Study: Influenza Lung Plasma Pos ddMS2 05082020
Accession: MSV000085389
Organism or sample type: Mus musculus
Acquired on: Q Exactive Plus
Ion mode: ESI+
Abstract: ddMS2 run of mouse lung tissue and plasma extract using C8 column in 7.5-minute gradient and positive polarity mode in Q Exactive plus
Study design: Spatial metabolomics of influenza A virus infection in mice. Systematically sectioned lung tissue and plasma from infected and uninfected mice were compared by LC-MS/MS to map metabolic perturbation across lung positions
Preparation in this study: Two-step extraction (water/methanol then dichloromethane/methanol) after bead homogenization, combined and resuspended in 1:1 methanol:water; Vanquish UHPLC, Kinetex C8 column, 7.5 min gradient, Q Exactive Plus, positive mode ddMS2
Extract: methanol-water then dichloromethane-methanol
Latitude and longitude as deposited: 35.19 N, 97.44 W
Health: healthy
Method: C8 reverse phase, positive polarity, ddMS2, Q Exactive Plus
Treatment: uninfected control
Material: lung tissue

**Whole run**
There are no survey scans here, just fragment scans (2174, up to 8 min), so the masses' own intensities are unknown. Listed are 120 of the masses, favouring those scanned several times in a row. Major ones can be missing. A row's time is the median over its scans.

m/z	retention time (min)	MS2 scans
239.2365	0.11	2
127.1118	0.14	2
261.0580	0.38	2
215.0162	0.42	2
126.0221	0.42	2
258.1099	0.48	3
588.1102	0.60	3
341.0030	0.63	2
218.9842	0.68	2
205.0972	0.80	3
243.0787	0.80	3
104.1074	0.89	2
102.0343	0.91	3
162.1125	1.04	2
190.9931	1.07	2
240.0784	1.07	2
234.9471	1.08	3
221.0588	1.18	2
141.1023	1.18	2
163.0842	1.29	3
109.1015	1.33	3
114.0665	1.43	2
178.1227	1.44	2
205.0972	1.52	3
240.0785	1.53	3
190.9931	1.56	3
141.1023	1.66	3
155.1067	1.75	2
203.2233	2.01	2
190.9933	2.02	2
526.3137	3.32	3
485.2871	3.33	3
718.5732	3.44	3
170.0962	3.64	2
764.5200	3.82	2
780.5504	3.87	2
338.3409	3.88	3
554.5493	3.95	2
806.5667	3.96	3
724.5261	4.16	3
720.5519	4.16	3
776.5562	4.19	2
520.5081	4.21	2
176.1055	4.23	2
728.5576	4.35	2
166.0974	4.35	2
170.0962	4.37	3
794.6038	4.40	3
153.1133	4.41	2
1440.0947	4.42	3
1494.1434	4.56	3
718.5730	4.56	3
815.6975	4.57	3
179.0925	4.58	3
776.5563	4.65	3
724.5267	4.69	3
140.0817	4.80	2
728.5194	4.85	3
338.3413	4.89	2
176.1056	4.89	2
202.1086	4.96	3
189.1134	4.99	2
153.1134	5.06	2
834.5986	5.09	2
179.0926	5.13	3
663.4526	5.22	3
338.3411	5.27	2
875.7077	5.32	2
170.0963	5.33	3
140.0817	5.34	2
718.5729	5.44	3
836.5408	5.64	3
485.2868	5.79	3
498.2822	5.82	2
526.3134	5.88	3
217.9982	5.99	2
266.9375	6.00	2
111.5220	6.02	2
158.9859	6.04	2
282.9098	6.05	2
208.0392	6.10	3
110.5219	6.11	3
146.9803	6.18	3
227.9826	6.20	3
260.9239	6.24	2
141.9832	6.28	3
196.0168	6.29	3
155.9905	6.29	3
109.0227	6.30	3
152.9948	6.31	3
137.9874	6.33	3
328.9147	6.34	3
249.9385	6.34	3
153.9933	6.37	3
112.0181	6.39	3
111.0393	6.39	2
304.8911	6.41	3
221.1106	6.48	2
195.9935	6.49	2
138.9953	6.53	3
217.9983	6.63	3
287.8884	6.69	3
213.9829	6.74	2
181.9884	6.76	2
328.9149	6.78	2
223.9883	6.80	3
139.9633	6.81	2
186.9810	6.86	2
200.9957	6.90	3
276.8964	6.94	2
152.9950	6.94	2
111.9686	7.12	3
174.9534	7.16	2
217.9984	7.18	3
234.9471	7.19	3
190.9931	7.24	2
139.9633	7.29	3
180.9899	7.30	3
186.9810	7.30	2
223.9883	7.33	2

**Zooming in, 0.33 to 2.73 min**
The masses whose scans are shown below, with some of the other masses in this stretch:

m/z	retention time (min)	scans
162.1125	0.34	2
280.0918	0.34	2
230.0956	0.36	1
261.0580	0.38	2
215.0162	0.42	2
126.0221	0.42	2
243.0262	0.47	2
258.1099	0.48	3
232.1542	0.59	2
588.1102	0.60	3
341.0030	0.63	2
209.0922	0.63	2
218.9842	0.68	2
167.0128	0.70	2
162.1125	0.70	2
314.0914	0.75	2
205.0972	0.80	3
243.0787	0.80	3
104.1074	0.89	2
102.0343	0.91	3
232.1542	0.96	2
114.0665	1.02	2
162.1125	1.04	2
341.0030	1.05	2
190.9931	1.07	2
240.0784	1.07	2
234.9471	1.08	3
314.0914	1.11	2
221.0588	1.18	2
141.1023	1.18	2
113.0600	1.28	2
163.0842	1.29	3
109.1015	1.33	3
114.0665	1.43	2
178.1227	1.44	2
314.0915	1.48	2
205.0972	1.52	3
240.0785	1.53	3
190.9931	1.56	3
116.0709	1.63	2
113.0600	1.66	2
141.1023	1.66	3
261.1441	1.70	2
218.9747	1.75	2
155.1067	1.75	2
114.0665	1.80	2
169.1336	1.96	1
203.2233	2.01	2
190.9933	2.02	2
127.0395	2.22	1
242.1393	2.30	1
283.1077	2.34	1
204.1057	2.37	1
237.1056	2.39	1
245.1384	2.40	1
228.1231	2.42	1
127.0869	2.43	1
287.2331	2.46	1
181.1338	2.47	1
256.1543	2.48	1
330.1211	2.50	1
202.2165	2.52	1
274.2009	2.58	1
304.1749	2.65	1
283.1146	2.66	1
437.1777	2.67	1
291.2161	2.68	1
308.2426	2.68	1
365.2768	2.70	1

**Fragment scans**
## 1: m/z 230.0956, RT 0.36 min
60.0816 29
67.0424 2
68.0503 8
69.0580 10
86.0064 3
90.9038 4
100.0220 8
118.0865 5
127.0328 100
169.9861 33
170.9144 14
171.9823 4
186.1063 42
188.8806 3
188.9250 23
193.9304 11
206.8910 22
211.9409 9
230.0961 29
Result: The ion is C9H16N3O2S+. Estimated probability 1.00. Class: Carboxylic acids and derivatives.

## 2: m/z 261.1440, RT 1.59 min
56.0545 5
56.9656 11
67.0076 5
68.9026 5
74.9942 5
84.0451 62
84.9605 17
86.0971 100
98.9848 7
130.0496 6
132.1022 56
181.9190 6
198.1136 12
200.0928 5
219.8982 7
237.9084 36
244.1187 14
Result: Precursor loses NH3 to 244.1187, C5H7NO3 to 132.1022. Fragment formulas: 132.1022 C6H14NO2+, 86.0971 C5H12N+, 84.0451 C4H6NO+. [M+H]+ of C11H20N2O5; a weak lead is gamma-Glutamylleucine, CC(C)CC(NC(=O)CCC(N)C(=O)O)C(=O)O or something close to it. Estimated probability 0.55. Class: Carboxylic acids and derivatives.

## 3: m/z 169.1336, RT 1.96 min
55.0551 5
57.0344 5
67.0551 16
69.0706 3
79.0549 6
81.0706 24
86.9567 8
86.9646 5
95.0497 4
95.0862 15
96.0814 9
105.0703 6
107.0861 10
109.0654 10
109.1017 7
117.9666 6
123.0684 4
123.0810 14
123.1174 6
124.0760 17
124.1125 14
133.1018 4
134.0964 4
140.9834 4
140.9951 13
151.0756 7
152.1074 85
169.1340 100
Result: Peaks explained: 152.1074 C9H14NO+, 124.0760 C7H10NO+, 81.0706 C6H9+, 67.0551 C5H7+. Best ion formula, uncertain: C9H17N2O+. Estimated probability 0.87.

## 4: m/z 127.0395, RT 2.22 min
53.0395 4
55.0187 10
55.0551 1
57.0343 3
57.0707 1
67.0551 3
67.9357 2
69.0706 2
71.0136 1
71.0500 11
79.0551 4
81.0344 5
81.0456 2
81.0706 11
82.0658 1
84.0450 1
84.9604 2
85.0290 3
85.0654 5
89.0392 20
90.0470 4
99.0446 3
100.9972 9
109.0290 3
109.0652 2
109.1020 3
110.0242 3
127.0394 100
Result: Precursor loses H2O to 109.0290, CO to 99.0446, CH2O2 to 81.0344, C2H2O3 to 53.0395. Best ion formula, uncertain: C6H7O3+.

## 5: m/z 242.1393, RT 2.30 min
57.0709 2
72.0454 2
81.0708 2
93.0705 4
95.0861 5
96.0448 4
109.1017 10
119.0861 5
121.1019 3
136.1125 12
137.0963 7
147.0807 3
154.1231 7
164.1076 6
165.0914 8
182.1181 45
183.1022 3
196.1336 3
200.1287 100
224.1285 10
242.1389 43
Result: Assigned product ions: 200.1287 C10H18NO3+, 182.1181 C10H16NO2+. Likely formula C12H19NO4 ([M+H]+, ion C12H20NO4+). Estimated probability 0.74.

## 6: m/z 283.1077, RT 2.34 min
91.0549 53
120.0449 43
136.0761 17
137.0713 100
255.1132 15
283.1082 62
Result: Best ion formula, uncertain: C16H15N2O3+. Estimated probability 0.73.

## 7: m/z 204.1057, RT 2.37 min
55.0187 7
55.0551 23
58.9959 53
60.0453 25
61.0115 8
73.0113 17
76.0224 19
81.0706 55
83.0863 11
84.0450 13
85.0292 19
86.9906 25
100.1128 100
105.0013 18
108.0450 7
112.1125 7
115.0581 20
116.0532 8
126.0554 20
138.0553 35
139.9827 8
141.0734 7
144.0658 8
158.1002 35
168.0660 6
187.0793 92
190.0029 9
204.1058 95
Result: Assigned product ions: 187.0793 C9H15O2S+, 100.1128 C6H14N+. Likely formula C9H17NO2S ([M+H]+, ion C9H18NO2S+). Estimated probability 0.96. Class: Carboxylic acids and derivatives.
Structure candidates for C9H17NO2S [M+H]+, most likely first: 27% 2-pentyl-1,3-thiazolidine-4-carboxylic acid, CCCCCC1NC(C(=O)O)CS1; 12% 2-pentan-2-yl-1,3-thiazolidine-4-carboxylic acid, CCCC(C)C1NC(C(=O)O)CS1; 4% CC(C)CCC1NC(C(=O)O)CS1 (in silico); 3% CCC(C)CC1NC(C(=O)O)CS1 (in silico); 54% not listed

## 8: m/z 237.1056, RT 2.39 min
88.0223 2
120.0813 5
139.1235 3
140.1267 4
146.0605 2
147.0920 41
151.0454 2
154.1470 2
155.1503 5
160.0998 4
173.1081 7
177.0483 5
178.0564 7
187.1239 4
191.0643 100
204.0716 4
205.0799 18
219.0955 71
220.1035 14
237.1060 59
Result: Best ion formula, uncertain: C12H17N2OS+. Another ion of the same compound would help confirm this. Estimated probability 0.52.

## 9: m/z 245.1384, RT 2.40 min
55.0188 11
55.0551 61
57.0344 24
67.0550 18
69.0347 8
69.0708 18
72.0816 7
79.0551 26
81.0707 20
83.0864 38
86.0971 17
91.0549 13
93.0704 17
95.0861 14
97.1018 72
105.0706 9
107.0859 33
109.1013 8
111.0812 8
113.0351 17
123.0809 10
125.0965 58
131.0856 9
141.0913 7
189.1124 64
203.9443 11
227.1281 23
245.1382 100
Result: Peaks explained: 189.1124 C9H17O4+, 125.0965 C8H13O+, 107.0859 C8H11+, 97.1018 C7H13+, 83.0864 C6H11+, 55.0551 C4H7+. Ion C12H21O5+; neutral C12H20O5, RDBE 3; structure open.

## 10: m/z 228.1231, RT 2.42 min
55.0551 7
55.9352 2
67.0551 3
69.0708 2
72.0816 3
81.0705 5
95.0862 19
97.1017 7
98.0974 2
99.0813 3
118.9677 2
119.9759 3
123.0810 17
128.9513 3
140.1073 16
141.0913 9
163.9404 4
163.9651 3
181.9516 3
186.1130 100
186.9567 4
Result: Assigned ions: 186.1130 C9H16NO3+, 140.1073 C8H14NO+, 123.0810 C8H11O+, 95.0862 C7H11+. The ion is C11H18NO4+. Estimated probability 0.98.

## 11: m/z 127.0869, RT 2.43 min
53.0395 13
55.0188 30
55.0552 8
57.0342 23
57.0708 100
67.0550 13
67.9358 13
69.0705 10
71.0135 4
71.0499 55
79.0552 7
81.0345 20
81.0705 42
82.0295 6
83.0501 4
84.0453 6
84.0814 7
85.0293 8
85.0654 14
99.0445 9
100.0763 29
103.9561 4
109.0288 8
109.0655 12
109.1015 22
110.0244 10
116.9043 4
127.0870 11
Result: Precursor loses HCN to 100.0763. Best ion formula, uncertain: C6H11N2O+. Estimated probability 0.54.

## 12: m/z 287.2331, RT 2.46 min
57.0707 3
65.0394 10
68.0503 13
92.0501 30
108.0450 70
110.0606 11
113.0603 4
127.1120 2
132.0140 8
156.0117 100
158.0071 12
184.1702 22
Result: Peaks explained: 184.1702 C11H22NO+, 108.0450 C6H6NO+, 92.0501 C6H6N+, 68.0503 C4H6N+. Best ion formula, uncertain: C15H31N2O3+. Estimated probability 0.73.

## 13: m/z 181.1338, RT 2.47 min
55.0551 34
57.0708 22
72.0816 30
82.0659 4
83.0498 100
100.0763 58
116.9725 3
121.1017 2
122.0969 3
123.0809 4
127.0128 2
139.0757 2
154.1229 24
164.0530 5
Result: Fragment formulas: 100.0763 C5H10NO+, 83.0498 C5H7O+, 55.0551 C4H7+. Likely formula C10H16N2O ([M+H]+, ion C10H17N2O+). Estimated probability 0.91.

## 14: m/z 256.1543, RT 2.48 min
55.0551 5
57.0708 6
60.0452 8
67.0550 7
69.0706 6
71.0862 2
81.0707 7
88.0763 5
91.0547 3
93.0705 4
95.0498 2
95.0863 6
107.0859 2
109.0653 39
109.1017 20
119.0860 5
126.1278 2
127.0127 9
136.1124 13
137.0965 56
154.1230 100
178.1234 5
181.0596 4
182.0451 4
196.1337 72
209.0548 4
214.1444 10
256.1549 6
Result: Assigned product ions: 196.1337 C11H18NO2+, 154.1230 C9H16NO+, 137.0965 C9H13O+. The ion is C13H22NO4+. Estimated probability 0.99.

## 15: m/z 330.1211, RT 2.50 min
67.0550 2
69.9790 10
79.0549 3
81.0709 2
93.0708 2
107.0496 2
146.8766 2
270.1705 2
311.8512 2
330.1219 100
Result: Assigned product ions: 107.0496 C7H7O+, 93.0708 C7H9+, 81.0709 C6H9+, 79.0549 C6H7+, 67.0550 C5H7+. Best ion formula, uncertain: C18H17N3NaO2+.

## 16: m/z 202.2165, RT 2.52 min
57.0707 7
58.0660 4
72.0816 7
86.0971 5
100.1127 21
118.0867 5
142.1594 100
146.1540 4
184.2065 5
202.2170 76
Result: Likely formula C12H27NO ([M+H]+, ion C12H28NO+). Estimated probability 0.96.
Structure candidates for C12H27NO [M+H]+, most likely first: 16% 4-(dibutylamino)butan-2-ol, CCCCN(CCCC)CCC(C)O (in silico); 84% not listed

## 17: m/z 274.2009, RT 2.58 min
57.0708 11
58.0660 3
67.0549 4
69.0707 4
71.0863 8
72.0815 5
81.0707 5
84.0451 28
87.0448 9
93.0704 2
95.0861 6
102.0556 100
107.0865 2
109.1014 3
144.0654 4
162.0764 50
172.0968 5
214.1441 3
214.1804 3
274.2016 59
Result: Assigned product ions: 162.0764 C6H12NO4+, 102.0556 C4H8NO2+, 87.0448 C4H7O2+, 84.0451 C4H6NO+, 71.0863 C5H11+, 57.0708 C4H9+. Likely formula C14H27NO4 ([M+H]+, ion C14H28NO4+). Estimated probability 0.91.
Structure candidates for C14H27NO4 [M+H]+, most likely first: 7% CCCCCC(CC)NC(CCCC(=O)O)C(=O)O; 7% 3-[2-carboxyethyl(octan-3-yl)amino]propanoic acid, CCCCCC(CC)N(CCC(=O)O)CCC(=O)O; 86% not listed

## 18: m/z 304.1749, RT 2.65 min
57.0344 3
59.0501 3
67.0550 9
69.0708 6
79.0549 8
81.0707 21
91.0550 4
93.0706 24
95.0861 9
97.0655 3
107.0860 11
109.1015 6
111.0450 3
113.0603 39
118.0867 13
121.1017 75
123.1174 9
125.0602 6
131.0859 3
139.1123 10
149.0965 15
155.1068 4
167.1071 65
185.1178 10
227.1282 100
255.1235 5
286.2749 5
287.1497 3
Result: Assigned ions: 227.1282 C12H19O4+, 167.1071 C10H15O2+, 121.1017 C9H13+. The ion is C14H26NO6+. Estimated probability 0.99.

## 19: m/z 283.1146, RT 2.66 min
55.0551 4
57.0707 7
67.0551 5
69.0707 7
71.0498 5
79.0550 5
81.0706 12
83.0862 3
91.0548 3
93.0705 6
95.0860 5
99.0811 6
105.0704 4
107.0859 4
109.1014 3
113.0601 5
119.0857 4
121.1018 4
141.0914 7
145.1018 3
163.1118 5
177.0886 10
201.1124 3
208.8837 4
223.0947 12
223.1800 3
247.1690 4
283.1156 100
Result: Likely formula C12H20O6 ([M+Na]+, ion C12H20NaO6+). Estimated probability 0.98.

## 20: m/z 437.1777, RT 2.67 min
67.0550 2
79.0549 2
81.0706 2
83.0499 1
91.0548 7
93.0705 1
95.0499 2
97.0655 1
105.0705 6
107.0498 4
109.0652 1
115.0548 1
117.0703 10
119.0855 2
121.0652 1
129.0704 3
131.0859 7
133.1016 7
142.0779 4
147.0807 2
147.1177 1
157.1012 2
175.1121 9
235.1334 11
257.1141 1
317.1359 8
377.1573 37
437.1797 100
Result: Peaks explained: 377.1573 C18H26NaO7+, 235.1334 C14H19O3+. Likely formula C20H30O9 ([M+Na]+, ion C20H30NaO9+). Estimated probability 0.96. Class: Carboxylic acids and derivatives.
Structure candidates for C20H30O9 [M+Na]+, most likely first: 11% C=C(CCOC(C)=O)CC1CC(OC(C)=O)C(OC(C)=O)C(CCOC(C)=O)O1; 9% CC(=O)OC(C)CC(CC(CC1CC2CC(CC(=O)O2)O1)OC(C)=O)OC(C)=O (in silico); 5% CC(=O)OC(C)CC(CC(CC1CC(OC(C)=O)C=CO1)OC(C)=O)OC(C)=O (in silico); 4% C=CC(CC(COC(C)=O)OC(C)=O)OC(C=C)CC(COC(C)=O)OC(C)=O; 71% not listed

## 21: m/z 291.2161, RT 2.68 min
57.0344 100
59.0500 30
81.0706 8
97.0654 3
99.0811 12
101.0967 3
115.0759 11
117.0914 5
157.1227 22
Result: Fragments: 157.1227 C9H17O2+, 59.0500 C3H7O+, 57.0344 C3H5O+. [M+H]+ of C15H30O5; a weak lead is C=CCOCC(C)OCC(C)OCC(C)OCC(C)O or something close to it. Estimated probability 0.51.
Structure candidates for C15H30O5 [M+H]+, most likely first: 40% C=CCOCC(C)OCC(C)OCC(C)OCC(C)O; 18% 2-[2-[2-(2-prop-2-enoxypropoxy)propoxy]propoxy]propan-1-ol, C=CCOC(C)COC(C)COC(C)COC(C)CO; 42% not listed

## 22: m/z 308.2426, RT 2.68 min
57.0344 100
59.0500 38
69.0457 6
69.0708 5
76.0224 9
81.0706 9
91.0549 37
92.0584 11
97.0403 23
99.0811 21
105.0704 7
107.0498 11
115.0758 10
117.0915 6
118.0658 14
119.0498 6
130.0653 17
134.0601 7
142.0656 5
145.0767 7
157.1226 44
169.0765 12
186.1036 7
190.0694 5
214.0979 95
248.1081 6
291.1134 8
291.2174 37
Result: Elutes with scan 21, and together they fit one molecule, C15H30O5, as [M+H]+ there and [M+NH4]+ here. The ion is then C15H34NO5+.

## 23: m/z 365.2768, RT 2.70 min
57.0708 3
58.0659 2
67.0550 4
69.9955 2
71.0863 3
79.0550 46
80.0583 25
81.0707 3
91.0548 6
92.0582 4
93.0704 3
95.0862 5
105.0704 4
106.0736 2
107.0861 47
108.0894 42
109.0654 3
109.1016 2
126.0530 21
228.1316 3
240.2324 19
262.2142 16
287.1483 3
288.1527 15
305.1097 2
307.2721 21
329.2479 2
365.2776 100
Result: Assigned product ions: 126.0530 C4H9NNaO2+, 107.0861 C8H11+, 79.0550 C6H7+. [M+Na]+ of C19H38N2O3: Lauramidopropyl betaine, CCCCCCCCCCCC(=O)NCCC[N+](C)(C)CC(=O)[O-], or an isomer much like it. Estimated probability 0.93. Class: Carboxylic acids and derivatives.

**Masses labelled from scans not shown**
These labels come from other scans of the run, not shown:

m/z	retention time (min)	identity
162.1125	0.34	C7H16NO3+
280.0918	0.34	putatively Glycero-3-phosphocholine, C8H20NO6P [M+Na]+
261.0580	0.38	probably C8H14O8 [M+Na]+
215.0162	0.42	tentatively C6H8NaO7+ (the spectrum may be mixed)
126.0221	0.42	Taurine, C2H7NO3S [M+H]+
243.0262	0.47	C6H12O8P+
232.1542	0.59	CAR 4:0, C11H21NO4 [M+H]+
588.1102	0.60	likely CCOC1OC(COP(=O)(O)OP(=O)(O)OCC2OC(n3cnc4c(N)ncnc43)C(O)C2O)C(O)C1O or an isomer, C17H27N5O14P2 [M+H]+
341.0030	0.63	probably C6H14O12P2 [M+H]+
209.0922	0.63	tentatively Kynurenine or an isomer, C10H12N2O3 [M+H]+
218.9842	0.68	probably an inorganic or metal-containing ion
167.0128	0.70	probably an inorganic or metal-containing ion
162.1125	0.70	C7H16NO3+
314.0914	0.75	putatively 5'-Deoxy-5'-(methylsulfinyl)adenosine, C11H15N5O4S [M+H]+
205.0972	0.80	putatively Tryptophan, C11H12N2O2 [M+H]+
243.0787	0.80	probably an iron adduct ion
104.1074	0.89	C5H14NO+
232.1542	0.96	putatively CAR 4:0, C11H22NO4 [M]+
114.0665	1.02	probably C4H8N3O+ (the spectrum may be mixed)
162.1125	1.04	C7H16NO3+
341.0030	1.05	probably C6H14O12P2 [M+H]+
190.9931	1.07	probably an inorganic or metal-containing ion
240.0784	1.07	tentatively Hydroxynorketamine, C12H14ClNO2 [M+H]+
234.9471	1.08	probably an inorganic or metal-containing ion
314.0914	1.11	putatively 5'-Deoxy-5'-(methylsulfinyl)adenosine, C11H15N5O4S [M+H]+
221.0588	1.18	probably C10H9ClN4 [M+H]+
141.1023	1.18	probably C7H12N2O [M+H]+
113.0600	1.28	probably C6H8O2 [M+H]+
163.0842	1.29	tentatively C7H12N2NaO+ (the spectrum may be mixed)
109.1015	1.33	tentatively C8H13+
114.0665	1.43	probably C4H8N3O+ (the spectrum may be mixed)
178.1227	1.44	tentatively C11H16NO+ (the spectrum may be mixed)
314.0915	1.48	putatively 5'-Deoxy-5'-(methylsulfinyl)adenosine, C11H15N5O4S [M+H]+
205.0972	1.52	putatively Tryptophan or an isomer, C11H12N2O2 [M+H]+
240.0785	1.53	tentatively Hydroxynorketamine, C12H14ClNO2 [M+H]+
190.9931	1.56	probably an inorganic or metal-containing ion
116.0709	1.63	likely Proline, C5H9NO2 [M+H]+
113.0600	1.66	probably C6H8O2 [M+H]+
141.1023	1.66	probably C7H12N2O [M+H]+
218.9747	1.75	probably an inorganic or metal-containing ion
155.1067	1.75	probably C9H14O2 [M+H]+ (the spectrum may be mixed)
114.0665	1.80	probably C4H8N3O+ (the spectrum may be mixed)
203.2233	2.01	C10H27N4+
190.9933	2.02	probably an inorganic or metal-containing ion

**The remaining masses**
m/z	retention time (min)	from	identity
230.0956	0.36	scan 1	C9H16N3O2S+
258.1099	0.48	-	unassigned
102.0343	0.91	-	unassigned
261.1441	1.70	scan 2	tentatively gamma-Glutamylleucine or an isomer, C11H20N2O5 [M+H]+
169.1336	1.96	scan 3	tentatively C9H17N2O+
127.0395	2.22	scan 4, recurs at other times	tentatively C6H7O3+ (perhaps background, or a peak's tail)
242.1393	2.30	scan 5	probably C12H19NO4 [M+H]+
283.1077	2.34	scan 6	tentatively C16H15N2O3+
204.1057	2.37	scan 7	probably C9H17NO2S [M+H]+
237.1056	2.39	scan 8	tentatively C12H17N2OS+
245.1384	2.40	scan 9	C12H21O5+
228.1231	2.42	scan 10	C11H18NO4+
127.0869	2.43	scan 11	tentatively C6H11N2O+
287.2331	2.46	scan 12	tentatively C15H31N2O3+
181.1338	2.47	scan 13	probably C10H16N2O [M+H]+
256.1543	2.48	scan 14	C13H22NO4+
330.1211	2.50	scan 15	tentatively C18H17N3NaO2+
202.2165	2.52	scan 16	probably C12H27NO [M+H]+
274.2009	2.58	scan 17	probably C14H27NO4 [M+H]+
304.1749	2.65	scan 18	C14H26NO6+
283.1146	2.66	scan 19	probably C12H20O6 [M+Na]+
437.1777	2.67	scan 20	probably C20H30O9 [M+Na]+
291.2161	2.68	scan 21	tentatively C=CCOCC(C)OCC(C)OCC(C)OCC(C)O or an isomer, C15H30O5 [M+H]+, usually a lab contaminant
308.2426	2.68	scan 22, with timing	probably [M+NH4]+ of the molecule that gives 291.2161 (tentatively C=CCOCC(C)OCC(C)OCC(C)OCC(C)O or an isomer), usually a lab contaminant
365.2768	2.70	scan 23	Lauramidopropyl betaine or an isomer, C19H38N2O3 [M+Na]+, usually a lab contaminant

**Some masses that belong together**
- At 2.68 min, 2 masses probably come from one molecule, tentatively C=CCOCC(C)OCC(C)OCC(C)OCC(C)O or an isomer (C15H30O5), usually a lab contaminant: 291.2161 [M+H]+ and 308.2426 [M+NH4]+.